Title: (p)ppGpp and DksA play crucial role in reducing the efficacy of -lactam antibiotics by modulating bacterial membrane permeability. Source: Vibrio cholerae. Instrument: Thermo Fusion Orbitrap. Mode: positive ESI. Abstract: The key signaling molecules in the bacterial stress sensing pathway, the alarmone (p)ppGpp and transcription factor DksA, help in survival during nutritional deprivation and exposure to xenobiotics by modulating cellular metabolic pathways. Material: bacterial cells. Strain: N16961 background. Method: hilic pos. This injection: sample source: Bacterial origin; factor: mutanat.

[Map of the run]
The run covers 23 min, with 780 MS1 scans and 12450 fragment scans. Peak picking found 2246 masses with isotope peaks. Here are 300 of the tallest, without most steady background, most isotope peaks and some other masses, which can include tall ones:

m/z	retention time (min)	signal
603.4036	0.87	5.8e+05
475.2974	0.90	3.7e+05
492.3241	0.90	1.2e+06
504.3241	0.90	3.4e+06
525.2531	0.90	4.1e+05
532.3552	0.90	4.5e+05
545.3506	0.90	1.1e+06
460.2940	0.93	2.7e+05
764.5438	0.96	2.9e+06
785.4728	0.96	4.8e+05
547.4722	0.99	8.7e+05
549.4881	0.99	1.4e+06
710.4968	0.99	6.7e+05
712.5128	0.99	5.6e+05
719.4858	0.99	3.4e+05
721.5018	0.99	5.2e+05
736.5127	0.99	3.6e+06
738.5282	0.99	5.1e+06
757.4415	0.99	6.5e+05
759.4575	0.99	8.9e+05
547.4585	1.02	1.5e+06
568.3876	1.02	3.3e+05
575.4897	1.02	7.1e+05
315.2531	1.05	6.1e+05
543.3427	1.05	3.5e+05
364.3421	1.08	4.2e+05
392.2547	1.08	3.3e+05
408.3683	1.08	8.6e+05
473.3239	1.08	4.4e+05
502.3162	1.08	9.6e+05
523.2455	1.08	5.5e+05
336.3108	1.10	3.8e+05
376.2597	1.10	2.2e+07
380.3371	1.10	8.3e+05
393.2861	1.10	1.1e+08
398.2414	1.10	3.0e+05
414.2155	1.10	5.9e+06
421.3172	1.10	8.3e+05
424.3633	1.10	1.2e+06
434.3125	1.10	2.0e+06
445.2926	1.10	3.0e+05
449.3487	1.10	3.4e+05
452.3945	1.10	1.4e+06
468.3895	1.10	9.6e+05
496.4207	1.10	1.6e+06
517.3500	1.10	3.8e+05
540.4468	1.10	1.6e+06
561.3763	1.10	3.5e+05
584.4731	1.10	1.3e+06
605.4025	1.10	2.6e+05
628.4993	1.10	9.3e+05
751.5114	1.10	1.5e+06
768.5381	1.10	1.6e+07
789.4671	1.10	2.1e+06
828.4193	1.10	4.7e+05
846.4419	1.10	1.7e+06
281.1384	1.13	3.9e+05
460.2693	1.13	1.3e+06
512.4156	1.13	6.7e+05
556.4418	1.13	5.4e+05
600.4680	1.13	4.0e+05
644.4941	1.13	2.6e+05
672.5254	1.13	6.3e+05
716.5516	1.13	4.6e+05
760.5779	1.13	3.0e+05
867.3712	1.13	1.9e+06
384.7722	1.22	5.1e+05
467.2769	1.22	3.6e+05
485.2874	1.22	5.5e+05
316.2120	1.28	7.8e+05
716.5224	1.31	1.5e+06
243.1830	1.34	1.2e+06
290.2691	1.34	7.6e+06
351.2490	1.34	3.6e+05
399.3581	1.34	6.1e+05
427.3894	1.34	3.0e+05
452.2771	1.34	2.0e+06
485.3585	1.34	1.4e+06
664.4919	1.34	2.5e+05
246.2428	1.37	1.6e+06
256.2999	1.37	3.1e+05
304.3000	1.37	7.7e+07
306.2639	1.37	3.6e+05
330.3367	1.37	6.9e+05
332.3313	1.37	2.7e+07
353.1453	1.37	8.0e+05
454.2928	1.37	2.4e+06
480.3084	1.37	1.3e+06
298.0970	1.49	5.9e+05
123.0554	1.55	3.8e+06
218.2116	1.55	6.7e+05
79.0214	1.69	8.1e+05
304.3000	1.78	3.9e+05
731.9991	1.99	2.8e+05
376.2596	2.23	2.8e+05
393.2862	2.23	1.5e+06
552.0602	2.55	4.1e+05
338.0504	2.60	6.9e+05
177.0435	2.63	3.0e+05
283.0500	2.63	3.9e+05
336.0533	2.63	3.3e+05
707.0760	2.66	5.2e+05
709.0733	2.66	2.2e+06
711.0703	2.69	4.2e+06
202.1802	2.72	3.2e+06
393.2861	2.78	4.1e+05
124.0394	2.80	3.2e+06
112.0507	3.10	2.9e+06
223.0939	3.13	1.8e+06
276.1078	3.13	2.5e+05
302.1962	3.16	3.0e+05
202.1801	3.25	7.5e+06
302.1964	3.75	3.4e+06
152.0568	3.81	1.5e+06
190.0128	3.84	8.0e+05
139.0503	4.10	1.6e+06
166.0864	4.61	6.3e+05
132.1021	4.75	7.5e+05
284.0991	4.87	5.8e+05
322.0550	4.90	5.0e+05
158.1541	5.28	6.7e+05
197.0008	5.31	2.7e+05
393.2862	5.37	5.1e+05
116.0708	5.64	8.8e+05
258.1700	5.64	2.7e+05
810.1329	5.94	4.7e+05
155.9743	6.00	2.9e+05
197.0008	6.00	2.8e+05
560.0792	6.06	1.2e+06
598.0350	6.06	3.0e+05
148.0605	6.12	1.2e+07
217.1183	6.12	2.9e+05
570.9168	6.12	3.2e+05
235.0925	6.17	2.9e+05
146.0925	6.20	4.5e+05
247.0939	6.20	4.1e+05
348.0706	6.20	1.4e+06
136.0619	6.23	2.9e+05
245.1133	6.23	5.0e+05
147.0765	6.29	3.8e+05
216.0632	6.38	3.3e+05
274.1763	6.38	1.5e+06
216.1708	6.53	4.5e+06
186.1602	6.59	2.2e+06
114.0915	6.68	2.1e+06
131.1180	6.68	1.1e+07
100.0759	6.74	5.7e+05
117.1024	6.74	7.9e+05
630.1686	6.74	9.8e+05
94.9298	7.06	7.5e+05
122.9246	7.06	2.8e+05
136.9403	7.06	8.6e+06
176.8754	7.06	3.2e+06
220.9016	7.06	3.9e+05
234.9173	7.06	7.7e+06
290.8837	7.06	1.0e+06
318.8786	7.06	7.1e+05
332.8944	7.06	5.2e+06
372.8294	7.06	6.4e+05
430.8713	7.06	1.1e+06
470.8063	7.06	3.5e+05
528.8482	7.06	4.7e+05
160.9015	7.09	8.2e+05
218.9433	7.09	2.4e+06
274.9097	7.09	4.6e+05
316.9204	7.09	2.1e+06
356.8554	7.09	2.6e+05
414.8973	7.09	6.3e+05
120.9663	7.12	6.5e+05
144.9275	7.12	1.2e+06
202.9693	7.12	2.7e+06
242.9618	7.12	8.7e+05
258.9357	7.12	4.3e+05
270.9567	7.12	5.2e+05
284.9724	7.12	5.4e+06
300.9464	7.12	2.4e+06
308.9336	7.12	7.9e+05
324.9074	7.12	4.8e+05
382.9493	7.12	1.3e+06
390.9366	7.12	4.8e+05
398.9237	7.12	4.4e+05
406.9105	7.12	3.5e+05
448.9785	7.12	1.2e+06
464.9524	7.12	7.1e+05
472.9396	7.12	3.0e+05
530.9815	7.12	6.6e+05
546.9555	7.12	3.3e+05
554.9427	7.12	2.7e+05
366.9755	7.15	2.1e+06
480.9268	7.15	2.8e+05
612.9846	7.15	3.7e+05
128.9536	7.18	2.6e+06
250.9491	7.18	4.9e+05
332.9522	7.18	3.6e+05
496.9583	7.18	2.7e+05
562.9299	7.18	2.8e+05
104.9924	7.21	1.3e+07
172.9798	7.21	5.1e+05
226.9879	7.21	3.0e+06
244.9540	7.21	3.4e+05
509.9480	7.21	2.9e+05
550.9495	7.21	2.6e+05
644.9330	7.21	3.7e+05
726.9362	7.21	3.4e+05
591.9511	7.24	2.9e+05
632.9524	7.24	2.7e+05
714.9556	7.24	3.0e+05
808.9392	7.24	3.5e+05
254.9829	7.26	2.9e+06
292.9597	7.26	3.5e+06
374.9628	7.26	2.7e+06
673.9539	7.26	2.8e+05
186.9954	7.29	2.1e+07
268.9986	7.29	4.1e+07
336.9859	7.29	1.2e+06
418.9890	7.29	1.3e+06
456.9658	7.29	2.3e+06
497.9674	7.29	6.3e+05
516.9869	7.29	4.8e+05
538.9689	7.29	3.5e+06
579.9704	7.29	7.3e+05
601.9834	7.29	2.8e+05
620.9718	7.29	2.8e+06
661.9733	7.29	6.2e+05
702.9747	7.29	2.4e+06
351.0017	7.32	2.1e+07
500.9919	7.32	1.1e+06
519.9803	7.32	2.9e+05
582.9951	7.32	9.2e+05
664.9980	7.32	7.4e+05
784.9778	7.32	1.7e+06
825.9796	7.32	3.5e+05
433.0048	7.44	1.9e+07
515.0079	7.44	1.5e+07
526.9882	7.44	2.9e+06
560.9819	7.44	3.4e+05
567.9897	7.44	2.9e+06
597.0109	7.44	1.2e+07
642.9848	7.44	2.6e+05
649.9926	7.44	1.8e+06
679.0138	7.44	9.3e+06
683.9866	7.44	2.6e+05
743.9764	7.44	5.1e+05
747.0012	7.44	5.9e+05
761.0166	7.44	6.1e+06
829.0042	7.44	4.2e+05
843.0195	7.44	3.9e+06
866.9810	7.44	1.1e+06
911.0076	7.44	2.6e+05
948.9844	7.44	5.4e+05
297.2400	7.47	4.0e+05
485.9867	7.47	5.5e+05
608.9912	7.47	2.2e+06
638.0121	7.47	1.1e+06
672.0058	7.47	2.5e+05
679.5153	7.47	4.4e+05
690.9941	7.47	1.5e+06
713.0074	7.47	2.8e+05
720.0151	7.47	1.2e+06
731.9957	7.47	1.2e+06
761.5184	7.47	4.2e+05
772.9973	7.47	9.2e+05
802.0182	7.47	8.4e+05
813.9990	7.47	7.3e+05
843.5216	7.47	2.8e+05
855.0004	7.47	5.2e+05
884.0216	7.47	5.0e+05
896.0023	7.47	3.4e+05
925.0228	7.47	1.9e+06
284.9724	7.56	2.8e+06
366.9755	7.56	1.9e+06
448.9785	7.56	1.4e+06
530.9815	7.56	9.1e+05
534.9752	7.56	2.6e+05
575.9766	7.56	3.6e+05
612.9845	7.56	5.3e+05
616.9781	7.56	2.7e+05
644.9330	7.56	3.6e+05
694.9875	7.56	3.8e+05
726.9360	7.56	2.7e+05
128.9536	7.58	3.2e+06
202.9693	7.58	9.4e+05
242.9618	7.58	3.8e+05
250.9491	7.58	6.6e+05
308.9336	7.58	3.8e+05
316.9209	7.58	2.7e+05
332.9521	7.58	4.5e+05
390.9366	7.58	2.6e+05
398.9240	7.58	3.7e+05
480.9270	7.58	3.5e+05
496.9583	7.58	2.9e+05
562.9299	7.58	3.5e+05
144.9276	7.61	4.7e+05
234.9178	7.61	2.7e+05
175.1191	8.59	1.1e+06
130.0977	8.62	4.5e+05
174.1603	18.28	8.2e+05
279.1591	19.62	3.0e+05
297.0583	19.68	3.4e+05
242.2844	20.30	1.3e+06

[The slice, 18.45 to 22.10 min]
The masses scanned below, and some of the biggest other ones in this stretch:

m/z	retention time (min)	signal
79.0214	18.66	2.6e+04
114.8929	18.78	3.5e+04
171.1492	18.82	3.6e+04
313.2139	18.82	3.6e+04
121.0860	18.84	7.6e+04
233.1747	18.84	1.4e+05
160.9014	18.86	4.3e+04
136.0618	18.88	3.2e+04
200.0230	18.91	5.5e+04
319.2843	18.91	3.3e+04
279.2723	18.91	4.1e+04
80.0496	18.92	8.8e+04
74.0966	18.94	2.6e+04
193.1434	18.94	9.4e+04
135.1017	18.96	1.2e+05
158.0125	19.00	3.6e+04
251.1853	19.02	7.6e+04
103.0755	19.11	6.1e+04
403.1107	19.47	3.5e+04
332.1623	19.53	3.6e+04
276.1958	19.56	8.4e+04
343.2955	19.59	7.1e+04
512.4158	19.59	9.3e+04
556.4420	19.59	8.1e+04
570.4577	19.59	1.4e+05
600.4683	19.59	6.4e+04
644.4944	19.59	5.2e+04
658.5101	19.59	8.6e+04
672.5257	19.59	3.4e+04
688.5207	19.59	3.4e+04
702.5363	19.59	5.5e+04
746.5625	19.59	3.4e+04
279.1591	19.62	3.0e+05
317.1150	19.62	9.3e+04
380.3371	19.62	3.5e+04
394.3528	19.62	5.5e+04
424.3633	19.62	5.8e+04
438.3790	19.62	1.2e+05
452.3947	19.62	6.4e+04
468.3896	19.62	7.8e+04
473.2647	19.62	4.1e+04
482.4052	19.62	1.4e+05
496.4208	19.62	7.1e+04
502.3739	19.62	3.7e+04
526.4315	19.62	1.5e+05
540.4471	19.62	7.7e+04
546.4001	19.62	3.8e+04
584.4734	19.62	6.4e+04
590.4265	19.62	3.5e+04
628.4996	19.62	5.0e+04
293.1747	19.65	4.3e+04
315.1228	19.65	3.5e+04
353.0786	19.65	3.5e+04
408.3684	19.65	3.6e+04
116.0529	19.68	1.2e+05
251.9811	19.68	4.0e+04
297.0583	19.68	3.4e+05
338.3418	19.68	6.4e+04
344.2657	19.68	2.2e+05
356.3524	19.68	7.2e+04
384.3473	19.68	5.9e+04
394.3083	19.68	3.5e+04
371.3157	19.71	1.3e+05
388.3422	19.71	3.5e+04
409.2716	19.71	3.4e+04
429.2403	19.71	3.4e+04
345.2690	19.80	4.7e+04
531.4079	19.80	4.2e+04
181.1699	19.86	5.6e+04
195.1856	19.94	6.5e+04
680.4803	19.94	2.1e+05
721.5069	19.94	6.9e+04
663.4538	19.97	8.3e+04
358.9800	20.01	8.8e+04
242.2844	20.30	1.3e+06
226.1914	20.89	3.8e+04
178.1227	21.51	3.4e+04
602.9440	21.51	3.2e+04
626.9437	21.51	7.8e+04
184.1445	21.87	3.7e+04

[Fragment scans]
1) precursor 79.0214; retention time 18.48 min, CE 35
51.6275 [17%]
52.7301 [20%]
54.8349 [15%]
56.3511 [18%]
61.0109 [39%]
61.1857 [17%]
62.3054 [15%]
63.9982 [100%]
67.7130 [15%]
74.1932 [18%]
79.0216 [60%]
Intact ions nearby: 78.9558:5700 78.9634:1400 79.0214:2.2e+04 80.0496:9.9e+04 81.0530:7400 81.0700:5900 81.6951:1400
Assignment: Tentatively Dimethyl sulfoxide, C[S+](C)[O-] (C2H6OS, [M+H]+).
Chance of each structure for C2H6OS [M+H]+:
Dimethyl sulfoxide, C[S+](C)[O-]: 69%
other: 31%
Peak assignments:
61.0109 C2H5S+
79.0216 precursor

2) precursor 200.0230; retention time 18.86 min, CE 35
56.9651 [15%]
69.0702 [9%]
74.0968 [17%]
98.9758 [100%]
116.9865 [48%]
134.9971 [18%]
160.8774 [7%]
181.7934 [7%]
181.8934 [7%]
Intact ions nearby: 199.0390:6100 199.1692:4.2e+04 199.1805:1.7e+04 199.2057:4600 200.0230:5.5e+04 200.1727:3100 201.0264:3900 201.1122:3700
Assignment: Likely inorganic or metal-containing ion.

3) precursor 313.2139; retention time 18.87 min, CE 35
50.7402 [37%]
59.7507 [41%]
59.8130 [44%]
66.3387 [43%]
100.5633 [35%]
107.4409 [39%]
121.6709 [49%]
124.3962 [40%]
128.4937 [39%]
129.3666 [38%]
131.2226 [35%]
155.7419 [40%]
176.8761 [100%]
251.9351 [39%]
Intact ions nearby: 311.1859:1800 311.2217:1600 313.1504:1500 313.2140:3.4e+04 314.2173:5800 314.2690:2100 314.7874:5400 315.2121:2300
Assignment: Ion formula C16H34KO3+; adduct and structure open. Another ion of the same compound would help confirm this. Much of the strong signal is not assigned to this ion.

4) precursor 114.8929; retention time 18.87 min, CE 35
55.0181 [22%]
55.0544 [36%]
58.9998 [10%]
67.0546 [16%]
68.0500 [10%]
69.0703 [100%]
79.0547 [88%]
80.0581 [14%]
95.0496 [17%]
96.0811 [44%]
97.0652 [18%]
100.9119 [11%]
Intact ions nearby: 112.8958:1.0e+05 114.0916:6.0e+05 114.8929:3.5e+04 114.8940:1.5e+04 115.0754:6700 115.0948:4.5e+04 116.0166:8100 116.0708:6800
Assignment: No annotation. The spectrum may be mixed.

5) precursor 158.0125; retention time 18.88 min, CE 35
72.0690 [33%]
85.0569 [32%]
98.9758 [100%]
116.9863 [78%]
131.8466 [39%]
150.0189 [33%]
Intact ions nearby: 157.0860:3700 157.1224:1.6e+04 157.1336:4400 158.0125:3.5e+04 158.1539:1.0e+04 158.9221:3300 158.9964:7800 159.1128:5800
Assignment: Likely inorganic or metal-containing ion.

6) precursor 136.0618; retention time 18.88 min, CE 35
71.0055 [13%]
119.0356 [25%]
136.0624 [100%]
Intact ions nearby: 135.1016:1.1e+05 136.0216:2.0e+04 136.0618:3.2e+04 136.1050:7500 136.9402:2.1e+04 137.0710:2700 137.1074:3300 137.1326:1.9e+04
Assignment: Ion formula C5H6N5+; adduct and structure open. This scan alone may not settle the call.
Peak assignments:
119.0356 C5H3N4+
136.0624 precursor

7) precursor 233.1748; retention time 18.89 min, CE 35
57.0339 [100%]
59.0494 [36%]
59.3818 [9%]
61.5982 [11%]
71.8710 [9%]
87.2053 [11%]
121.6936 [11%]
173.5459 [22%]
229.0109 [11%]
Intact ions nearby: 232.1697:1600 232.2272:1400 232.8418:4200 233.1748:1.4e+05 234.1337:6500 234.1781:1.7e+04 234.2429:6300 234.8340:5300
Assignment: Ion formula C12H25O4+; adduct and structure open.
Chance of each structure:
CC=COC(C)COCC(C)OCC(C)O as [M+H]+ (in silico): 7%
Tetrapropylene glycol, CC(O)COC(C)COC(C)COC(C)CO as [M+H-H2O]+: 4%
CC=COCC(C)OCC(C)OCC(C)O as [M+H]+: 4%
3-[3-(3-prop-2-enoxypropoxy)propoxy]propan-1-ol, C=CCOCCCOCCCOCCCO as [M+H]+: 3%
other: 82%
Peak assignments:
57.0339 C3H5O+
59.0494 C3H7O+

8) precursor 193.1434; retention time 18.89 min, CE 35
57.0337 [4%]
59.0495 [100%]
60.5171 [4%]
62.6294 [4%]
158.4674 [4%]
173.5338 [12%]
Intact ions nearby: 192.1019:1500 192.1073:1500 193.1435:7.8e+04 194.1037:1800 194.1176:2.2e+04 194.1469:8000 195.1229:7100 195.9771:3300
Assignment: Likely formula C9H20O4 ([M+H]+, ion C9H21O4+).
Chance of each structure for C9H20O4 [M+H]+:
2-[2-(2-hydroxypropoxy)propoxy]propan-1-ol, CC(O)COC(C)COC(C)CO: 19%
1-[2-(2-hydroxypropoxy)propoxy]propan-2-ol, CC(O)COCC(C)OCC(C)O: 10%
3-[3-(3-hydroxypropoxy)propoxy]propan-1-ol, OCCCOCCCOCCCO: 7%
other: 64%
Peak assignments:
57.0337 C3H5O+
59.0495 C3H7O+

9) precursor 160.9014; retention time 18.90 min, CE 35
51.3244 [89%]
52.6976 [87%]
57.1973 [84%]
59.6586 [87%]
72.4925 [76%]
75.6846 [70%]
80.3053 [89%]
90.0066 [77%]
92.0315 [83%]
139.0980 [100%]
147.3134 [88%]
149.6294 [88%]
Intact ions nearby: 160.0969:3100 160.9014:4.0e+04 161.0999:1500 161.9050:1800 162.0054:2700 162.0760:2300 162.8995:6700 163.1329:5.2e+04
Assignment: Likely inorganic or metal-containing ion. This scan alone may not settle the call.

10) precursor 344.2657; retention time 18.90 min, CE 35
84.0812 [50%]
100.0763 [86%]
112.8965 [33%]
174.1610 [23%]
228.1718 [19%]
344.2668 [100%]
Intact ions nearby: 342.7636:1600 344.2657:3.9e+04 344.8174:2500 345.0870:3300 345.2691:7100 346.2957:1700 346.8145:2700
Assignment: No annotation.

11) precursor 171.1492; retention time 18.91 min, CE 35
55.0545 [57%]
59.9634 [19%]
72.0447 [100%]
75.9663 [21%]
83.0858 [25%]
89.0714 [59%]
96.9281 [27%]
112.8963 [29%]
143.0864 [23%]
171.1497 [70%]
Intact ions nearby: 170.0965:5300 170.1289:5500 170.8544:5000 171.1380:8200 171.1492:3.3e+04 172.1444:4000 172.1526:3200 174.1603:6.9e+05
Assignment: Tentatively 3-Cyclohexyl-1,1-dimethylurea, CN(C)C(=O)NC1CCCCC1 (C9H18N2O, [M+H]+).
Chance of each structure for C9H18N2O [M+H]+:
3-Cyclohexyl-1,1-dimethylurea, CN(C)C(=O)NC1CCCCC1: 58%
N,N,4,4,6-pentamethyl-5,6-dihydro-1,3-oxazin-2-amine, CC1CC(C)(C)N=C(N(C)C)O1: 5%
other: 37%
Peak assignments:
55.0545 C4H7+
72.0447 C3H6NO+
83.0858 C6H11+
89.0714 C3H9N2O+
171.1497 precursor

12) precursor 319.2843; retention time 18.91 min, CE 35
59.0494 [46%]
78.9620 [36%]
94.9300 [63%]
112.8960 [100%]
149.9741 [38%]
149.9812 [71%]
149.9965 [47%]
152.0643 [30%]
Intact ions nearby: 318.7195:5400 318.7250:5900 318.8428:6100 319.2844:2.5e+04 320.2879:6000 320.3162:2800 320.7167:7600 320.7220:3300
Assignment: Ion formula probably C18H39O4+. Another ion of the same compound would help confirm this. Much of the strong signal is not assigned to this ion.

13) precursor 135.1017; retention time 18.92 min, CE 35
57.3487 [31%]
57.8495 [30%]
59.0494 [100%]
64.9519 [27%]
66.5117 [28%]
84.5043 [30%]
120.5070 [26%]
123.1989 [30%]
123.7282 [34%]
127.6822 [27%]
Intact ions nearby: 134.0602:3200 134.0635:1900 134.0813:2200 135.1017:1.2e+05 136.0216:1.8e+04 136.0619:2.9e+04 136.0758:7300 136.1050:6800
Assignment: Ion formula C6H15O3+; adduct and structure open. This scan alone may not settle the call. Much of the strong signal is not assigned to this ion.

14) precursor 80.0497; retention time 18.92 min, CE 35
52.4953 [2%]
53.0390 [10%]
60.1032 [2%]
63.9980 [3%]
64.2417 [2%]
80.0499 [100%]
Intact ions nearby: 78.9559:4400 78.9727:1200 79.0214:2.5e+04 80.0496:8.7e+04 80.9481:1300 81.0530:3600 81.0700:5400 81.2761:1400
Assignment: Ion formula C5H6N+; adduct and structure open. May be an in-source fragment.
Peak assignments:
53.0390 C4H5+
80.0499 precursor

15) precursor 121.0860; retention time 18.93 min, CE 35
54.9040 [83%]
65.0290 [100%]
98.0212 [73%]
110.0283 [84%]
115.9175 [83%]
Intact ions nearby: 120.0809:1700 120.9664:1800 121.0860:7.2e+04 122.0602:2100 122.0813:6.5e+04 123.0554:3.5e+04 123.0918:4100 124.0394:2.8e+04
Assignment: Likely formula C5H12O3 ([M+H]+, ion C5H13O3+). Much of the strong signal is not assigned to this ion.

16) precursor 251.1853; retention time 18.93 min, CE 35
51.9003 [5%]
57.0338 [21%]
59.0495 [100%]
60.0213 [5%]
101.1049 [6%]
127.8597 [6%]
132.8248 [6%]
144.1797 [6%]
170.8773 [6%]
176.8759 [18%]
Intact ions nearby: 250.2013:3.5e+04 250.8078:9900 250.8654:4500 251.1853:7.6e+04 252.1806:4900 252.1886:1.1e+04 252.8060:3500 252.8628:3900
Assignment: Ion formula probably C12H27O5+. This scan alone may not settle the call.
Chance of each structure for C12H26O5 [M+H]+:
Tetrapropylene glycol, CC(O)COC(C)COC(C)COC(C)CO: 34%
CC(O)COC(C)COCC(C)OCC(C)O: 5%
other: 61%
Peak assignments:
57.0338 C3H5O+
59.0495 C3H7O+

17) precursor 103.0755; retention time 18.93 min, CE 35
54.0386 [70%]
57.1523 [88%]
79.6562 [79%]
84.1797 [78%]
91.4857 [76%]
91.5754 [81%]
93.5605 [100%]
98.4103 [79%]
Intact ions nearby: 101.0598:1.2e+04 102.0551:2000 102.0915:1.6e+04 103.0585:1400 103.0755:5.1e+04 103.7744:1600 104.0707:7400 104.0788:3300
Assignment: Ion formula C5H11O2+; adduct and structure open. This scan alone may not settle the call. Much of the strong signal is not assigned to this ion.

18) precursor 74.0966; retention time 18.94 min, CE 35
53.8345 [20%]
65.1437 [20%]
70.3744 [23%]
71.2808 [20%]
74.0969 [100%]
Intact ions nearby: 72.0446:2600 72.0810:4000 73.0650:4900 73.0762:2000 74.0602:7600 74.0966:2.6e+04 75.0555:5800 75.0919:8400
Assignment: Ion formula C4H12N+; adduct and structure open. This scan alone may not settle the call.

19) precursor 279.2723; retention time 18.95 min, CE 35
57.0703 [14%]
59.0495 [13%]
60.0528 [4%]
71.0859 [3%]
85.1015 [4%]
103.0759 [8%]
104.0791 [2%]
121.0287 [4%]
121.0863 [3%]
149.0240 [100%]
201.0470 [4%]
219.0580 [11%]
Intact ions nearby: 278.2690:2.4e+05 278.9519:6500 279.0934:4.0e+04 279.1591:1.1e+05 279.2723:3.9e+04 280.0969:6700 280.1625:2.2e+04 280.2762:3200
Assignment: Ion formula C15H36NO3+; adduct and structure open. What was isolated is the M+1 isotope of that ion. The spectrum may be mixed.

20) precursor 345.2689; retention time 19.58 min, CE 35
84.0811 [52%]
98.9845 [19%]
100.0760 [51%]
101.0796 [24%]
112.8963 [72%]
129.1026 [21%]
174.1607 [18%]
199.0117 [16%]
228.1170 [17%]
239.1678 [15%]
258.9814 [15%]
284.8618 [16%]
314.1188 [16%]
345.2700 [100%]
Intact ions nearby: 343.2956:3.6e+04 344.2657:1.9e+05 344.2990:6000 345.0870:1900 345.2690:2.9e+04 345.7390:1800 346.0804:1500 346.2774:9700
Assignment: No confident match or formula.

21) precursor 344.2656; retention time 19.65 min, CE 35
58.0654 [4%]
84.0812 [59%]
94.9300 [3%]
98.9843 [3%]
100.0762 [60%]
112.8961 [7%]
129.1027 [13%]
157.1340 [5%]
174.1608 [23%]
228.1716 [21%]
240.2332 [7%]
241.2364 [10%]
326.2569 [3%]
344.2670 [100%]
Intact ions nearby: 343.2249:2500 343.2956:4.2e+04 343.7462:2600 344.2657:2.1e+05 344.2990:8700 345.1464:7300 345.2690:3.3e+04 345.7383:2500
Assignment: C16H34N5O3+ fits the precursor's mass; [M+H]+ of C16H33N5O3. Structure not assigned.
Peak assignments:
58.0654 C3H8N+
84.0812 C5H10N+
100.0762 C5H10NO+
129.1027 C6H13N2O+
157.1340 C8H17N2O+
174.1608 C8H20N3O+
228.1716 C11H22N3O2+
326.2569 C16H32N5O2+
344.2670 precursor

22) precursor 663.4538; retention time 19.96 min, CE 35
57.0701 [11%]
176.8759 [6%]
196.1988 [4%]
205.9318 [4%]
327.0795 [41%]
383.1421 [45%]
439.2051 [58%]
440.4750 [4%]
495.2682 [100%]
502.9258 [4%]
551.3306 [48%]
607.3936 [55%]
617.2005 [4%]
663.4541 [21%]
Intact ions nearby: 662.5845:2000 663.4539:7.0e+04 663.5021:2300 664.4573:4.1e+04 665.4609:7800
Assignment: Ion formula C42H64O4P+; adduct and structure open.
Peak assignments:
57.0701 C4H9+
327.0795 C18H16O4P+
383.1421 C22H24O4P+
439.2051 C26H32O4P+
495.2682 C30H40O4P+
551.3306 C34H48O4P+
607.3936 C38H56O4P+
663.4541 precursor

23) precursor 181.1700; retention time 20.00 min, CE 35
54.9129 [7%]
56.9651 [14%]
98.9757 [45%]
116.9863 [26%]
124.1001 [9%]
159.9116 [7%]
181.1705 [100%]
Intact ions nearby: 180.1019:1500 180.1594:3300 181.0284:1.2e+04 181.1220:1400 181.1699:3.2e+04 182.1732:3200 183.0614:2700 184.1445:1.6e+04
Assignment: Ion formula C11H21N2+; adduct and structure open. Another ion of the same compound would help confirm this.

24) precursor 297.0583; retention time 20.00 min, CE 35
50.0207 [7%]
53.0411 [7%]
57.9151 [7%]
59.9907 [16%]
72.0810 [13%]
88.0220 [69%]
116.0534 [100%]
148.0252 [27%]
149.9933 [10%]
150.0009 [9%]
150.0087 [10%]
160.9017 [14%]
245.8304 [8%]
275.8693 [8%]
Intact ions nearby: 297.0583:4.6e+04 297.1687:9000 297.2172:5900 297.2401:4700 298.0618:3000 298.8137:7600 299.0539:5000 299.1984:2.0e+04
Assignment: Ion formula probably C9H17N2O5S2+.
Peak assignments:
59.9907 CH2NS+
72.0810 C4H10N+
88.0220 C3H6NS+
116.0534 C5H10NS+
150.0009 C7H4NOS+

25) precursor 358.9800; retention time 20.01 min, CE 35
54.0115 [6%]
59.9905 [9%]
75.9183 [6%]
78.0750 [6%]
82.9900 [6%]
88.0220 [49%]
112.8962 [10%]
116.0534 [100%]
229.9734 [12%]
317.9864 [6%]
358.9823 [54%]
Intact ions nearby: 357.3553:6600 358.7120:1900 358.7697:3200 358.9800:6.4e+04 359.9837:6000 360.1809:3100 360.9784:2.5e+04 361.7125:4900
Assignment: Likely aluminium adduct ion: AlC15H8O7S+.

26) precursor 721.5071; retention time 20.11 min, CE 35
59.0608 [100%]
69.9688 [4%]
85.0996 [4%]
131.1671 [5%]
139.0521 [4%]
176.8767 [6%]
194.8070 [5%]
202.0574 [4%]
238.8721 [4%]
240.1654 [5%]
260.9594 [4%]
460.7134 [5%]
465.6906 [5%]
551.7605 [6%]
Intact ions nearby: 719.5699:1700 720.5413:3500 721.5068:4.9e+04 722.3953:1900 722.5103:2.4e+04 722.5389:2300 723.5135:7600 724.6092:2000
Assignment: Ion formula C44H70N2O4P+; adduct and structure open. Another ion of the same compound would help confirm this.
Peak assignments:
59.0608 C2H7N2+
139.0521 C4H12O3P+

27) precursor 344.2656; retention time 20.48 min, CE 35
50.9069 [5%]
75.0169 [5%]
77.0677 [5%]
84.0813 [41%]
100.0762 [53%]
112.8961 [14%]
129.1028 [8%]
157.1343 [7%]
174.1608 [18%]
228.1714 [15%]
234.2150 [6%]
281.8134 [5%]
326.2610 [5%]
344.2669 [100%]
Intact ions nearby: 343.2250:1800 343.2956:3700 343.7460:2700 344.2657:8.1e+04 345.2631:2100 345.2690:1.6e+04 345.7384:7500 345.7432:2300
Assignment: No annotation.

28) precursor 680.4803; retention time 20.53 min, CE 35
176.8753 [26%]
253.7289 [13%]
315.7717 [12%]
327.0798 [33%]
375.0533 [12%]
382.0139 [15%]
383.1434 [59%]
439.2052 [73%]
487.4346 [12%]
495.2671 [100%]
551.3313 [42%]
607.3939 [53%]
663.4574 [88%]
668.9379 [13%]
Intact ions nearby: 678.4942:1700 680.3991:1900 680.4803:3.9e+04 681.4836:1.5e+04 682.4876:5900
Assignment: Tentatively Tris(2,4-di-tert-butylphenyl)phosphate, CC(C)(C)c1ccc(OP(=O)(Oc2ccc(C(C)(C)C)cc2C(C)(C)C)Oc2ccc(C(C)(C)C)cc2C(C)(C)C)c(C(C)(C)C)c1 (C42H63O4P, [M+NH4]+).
Chance of each structure for C42H63O4P [M+NH4]+:
Tris(2,4-di-tert-butylphenyl)phosphate, CC(C)(C)c1ccc(OP(=O)(Oc2ccc(C(C)(C)C)cc2C(C)(C)C)Oc2ccc(C(C)(C)C)cc2C(C)(C)C)c(C(C)(C)C)c1: 50%
other: 50%
Peak assignments:
327.0798 C18H16O4P+
383.1434 C22H24O4P+
439.2052 C26H32O4P+
495.2671 C30H40O4P+
551.3313 C34H48O4P+
607.3939 C38H56O4P+
663.4574 C42H64O4P+

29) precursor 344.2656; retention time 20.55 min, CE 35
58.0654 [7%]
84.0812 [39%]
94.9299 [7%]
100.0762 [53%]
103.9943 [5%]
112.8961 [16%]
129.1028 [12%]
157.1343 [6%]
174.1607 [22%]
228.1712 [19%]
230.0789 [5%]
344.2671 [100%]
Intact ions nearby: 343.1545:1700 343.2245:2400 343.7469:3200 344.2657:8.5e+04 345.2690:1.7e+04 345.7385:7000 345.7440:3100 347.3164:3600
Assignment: No annotation.

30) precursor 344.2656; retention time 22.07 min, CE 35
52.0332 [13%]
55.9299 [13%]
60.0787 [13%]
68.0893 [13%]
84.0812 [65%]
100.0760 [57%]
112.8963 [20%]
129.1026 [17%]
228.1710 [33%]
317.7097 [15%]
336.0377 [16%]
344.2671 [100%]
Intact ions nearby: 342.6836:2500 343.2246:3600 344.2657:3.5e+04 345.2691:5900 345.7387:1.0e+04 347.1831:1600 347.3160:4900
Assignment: No annotation.

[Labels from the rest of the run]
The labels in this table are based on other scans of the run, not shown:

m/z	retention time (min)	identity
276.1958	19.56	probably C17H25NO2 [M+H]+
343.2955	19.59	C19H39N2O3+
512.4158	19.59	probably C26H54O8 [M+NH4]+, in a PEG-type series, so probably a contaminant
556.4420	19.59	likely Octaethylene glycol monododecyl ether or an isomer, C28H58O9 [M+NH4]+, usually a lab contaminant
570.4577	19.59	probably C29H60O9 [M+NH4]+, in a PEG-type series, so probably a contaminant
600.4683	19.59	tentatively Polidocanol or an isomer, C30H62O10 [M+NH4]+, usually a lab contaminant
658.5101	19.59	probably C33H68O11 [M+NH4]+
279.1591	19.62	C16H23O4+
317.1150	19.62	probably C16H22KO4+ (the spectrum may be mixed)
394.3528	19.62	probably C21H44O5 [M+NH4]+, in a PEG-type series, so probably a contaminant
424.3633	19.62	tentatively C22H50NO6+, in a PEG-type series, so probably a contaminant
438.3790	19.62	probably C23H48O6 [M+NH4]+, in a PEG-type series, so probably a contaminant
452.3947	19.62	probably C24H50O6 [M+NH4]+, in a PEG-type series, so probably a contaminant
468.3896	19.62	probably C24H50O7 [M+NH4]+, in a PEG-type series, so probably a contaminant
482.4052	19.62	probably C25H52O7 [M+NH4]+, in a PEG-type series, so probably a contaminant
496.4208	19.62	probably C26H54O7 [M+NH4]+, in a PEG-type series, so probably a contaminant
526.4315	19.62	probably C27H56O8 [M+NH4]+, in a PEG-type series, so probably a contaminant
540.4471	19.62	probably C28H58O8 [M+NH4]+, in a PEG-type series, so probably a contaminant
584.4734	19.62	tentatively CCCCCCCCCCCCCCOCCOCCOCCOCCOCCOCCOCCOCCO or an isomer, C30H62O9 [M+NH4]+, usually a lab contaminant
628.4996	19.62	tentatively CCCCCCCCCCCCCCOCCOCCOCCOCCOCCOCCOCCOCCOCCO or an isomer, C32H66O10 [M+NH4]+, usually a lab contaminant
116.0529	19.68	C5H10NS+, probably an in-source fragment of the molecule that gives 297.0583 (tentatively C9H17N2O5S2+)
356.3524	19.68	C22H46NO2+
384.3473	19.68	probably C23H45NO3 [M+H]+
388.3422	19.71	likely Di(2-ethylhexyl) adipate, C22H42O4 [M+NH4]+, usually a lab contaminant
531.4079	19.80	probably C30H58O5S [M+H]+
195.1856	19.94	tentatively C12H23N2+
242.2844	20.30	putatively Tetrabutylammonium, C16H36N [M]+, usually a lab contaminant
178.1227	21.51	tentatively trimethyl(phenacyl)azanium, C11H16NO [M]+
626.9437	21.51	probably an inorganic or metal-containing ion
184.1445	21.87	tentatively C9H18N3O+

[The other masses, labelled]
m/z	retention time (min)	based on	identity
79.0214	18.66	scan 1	tentatively Dimethyl sulfoxide, C2H6OS [M+H]+, usually a lab contaminant
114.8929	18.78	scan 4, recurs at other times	no label (perhaps background, or a peak's tail)
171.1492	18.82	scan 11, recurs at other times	tentatively 3-Cyclohexyl-1,1-dimethylurea, C9H18N2O [M+H]+ (perhaps background, or a peak's tail)
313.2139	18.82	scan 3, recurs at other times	probably C16H34KO3+ (the spectrum may be mixed) (perhaps background, or a peak's tail)
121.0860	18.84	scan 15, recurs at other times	probably C5H12O3 [M+H]+ (the spectrum may be mixed) (perhaps background, or a peak's tail)
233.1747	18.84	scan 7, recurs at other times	C12H25O4+ (perhaps background, or a peak's tail)
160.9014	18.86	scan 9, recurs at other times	probably an inorganic or metal-containing ion (perhaps background, or a peak's tail)
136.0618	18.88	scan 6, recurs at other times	probably C5H6N5+ (perhaps background, or a peak's tail)
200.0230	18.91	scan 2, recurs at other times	probably an inorganic or metal-containing ion (perhaps background, or a peak's tail)
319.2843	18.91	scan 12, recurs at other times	tentatively C18H39O4+ (the spectrum may be mixed) (perhaps background, or a peak's tail)
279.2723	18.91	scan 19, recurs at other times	perhaps an isotope peak of C15H36NO3+ (perhaps background, or a peak's tail)
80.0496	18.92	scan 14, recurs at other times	C5H6N+ (perhaps background, or a peak's tail)
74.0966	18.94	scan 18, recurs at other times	probably C4H12N+ (perhaps background, or a peak's tail)
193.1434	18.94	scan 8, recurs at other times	probably C9H20O4 [M+H]+ (perhaps background, or a peak's tail)
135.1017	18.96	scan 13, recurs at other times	probably C6H15O3+ (the spectrum may be mixed) (perhaps background, or a peak's tail)
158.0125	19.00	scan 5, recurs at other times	probably an inorganic or metal-containing ion (perhaps background, or a peak's tail)
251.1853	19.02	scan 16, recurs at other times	tentatively C12H27O5+ (perhaps background, or a peak's tail)
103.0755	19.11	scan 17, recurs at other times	probably C5H11O2+ (the spectrum may be mixed) (perhaps background, or a peak's tail)
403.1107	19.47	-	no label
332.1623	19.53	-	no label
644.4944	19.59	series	likely an ethoxylated polymer, in a series 44.026 Da apart in neutral mass
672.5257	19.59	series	likely an ethoxylated polymer, in a series 44.026 Da apart in neutral mass
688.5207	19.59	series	likely an ethoxylated polymer, in a series 44.026 Da apart in neutral mass
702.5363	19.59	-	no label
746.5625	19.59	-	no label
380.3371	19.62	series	likely an ethoxylated polymer, in a series 44.026 Da apart in neutral mass
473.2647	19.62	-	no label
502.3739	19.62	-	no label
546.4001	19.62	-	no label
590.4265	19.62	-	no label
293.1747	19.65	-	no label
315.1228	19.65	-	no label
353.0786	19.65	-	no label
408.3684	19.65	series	likely an ethoxylated polymer, in a series 44.026 Da apart in neutral mass
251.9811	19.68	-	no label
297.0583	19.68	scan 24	tentatively C9H17N2O5S2+
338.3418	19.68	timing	probably [M+H-H2O]+ of the molecule that gives 356.3524 (C22H45NO2)
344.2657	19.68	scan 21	probably C16H33N5O3 [M+H]+
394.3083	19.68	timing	probably [M+K]+ of the molecule that gives 356.3524 (C22H45NO2)
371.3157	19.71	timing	probably [M+H]+ of the molecule that gives 388.3422 (likely Di(2-ethylhexyl) adipate), usually a lab contaminant
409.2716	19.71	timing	probably [M+K]+ of the molecule that gives 388.3422 (likely Di(2-ethylhexyl) adipate), usually a lab contaminant
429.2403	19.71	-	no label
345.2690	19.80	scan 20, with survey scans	probably an isotope peak of 344.2657
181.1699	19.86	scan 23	probably C11H21N2+
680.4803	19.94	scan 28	tentatively Tris(2,4-di-tert-butylphenyl)phosphate, C42H63O4P [M+NH4]+, usually a lab contaminant
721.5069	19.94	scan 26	probably C44H70N2O4P+
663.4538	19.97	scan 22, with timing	probably [M+H]+ of the molecule that gives 680.4803 (tentatively Tris(2,4-di-tert-butylphenyl)phosphate), usually a lab contaminant
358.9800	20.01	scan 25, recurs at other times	probably an aluminium adduct ion (perhaps background, or a peak's tail)
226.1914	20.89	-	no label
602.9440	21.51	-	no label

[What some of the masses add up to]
- At 19.68 min, 3 masses probably come from one molecule, C22H45NO2: 356.3524 [M+H]+, 394.3083 [M+K]+ and 338.3418 [M+H-H2O]+.
- At 19.71 min, 3 masses probably come from one molecule, likely Di(2-ethylhexyl) adipate (C22H42O4), usually a lab contaminant: 388.3422 [M+NH4]+, 371.3157 [M+H]+ and 409.2716 [M+K]+.
- At 19.94 min, 2 masses probably come from one molecule, tentatively Tris(2,4-di-tert-butylphenyl)phosphate (C42H63O4P), usually a lab contaminant: 680.4803 [M+NH4]+ and 663.4538 [M+H]+.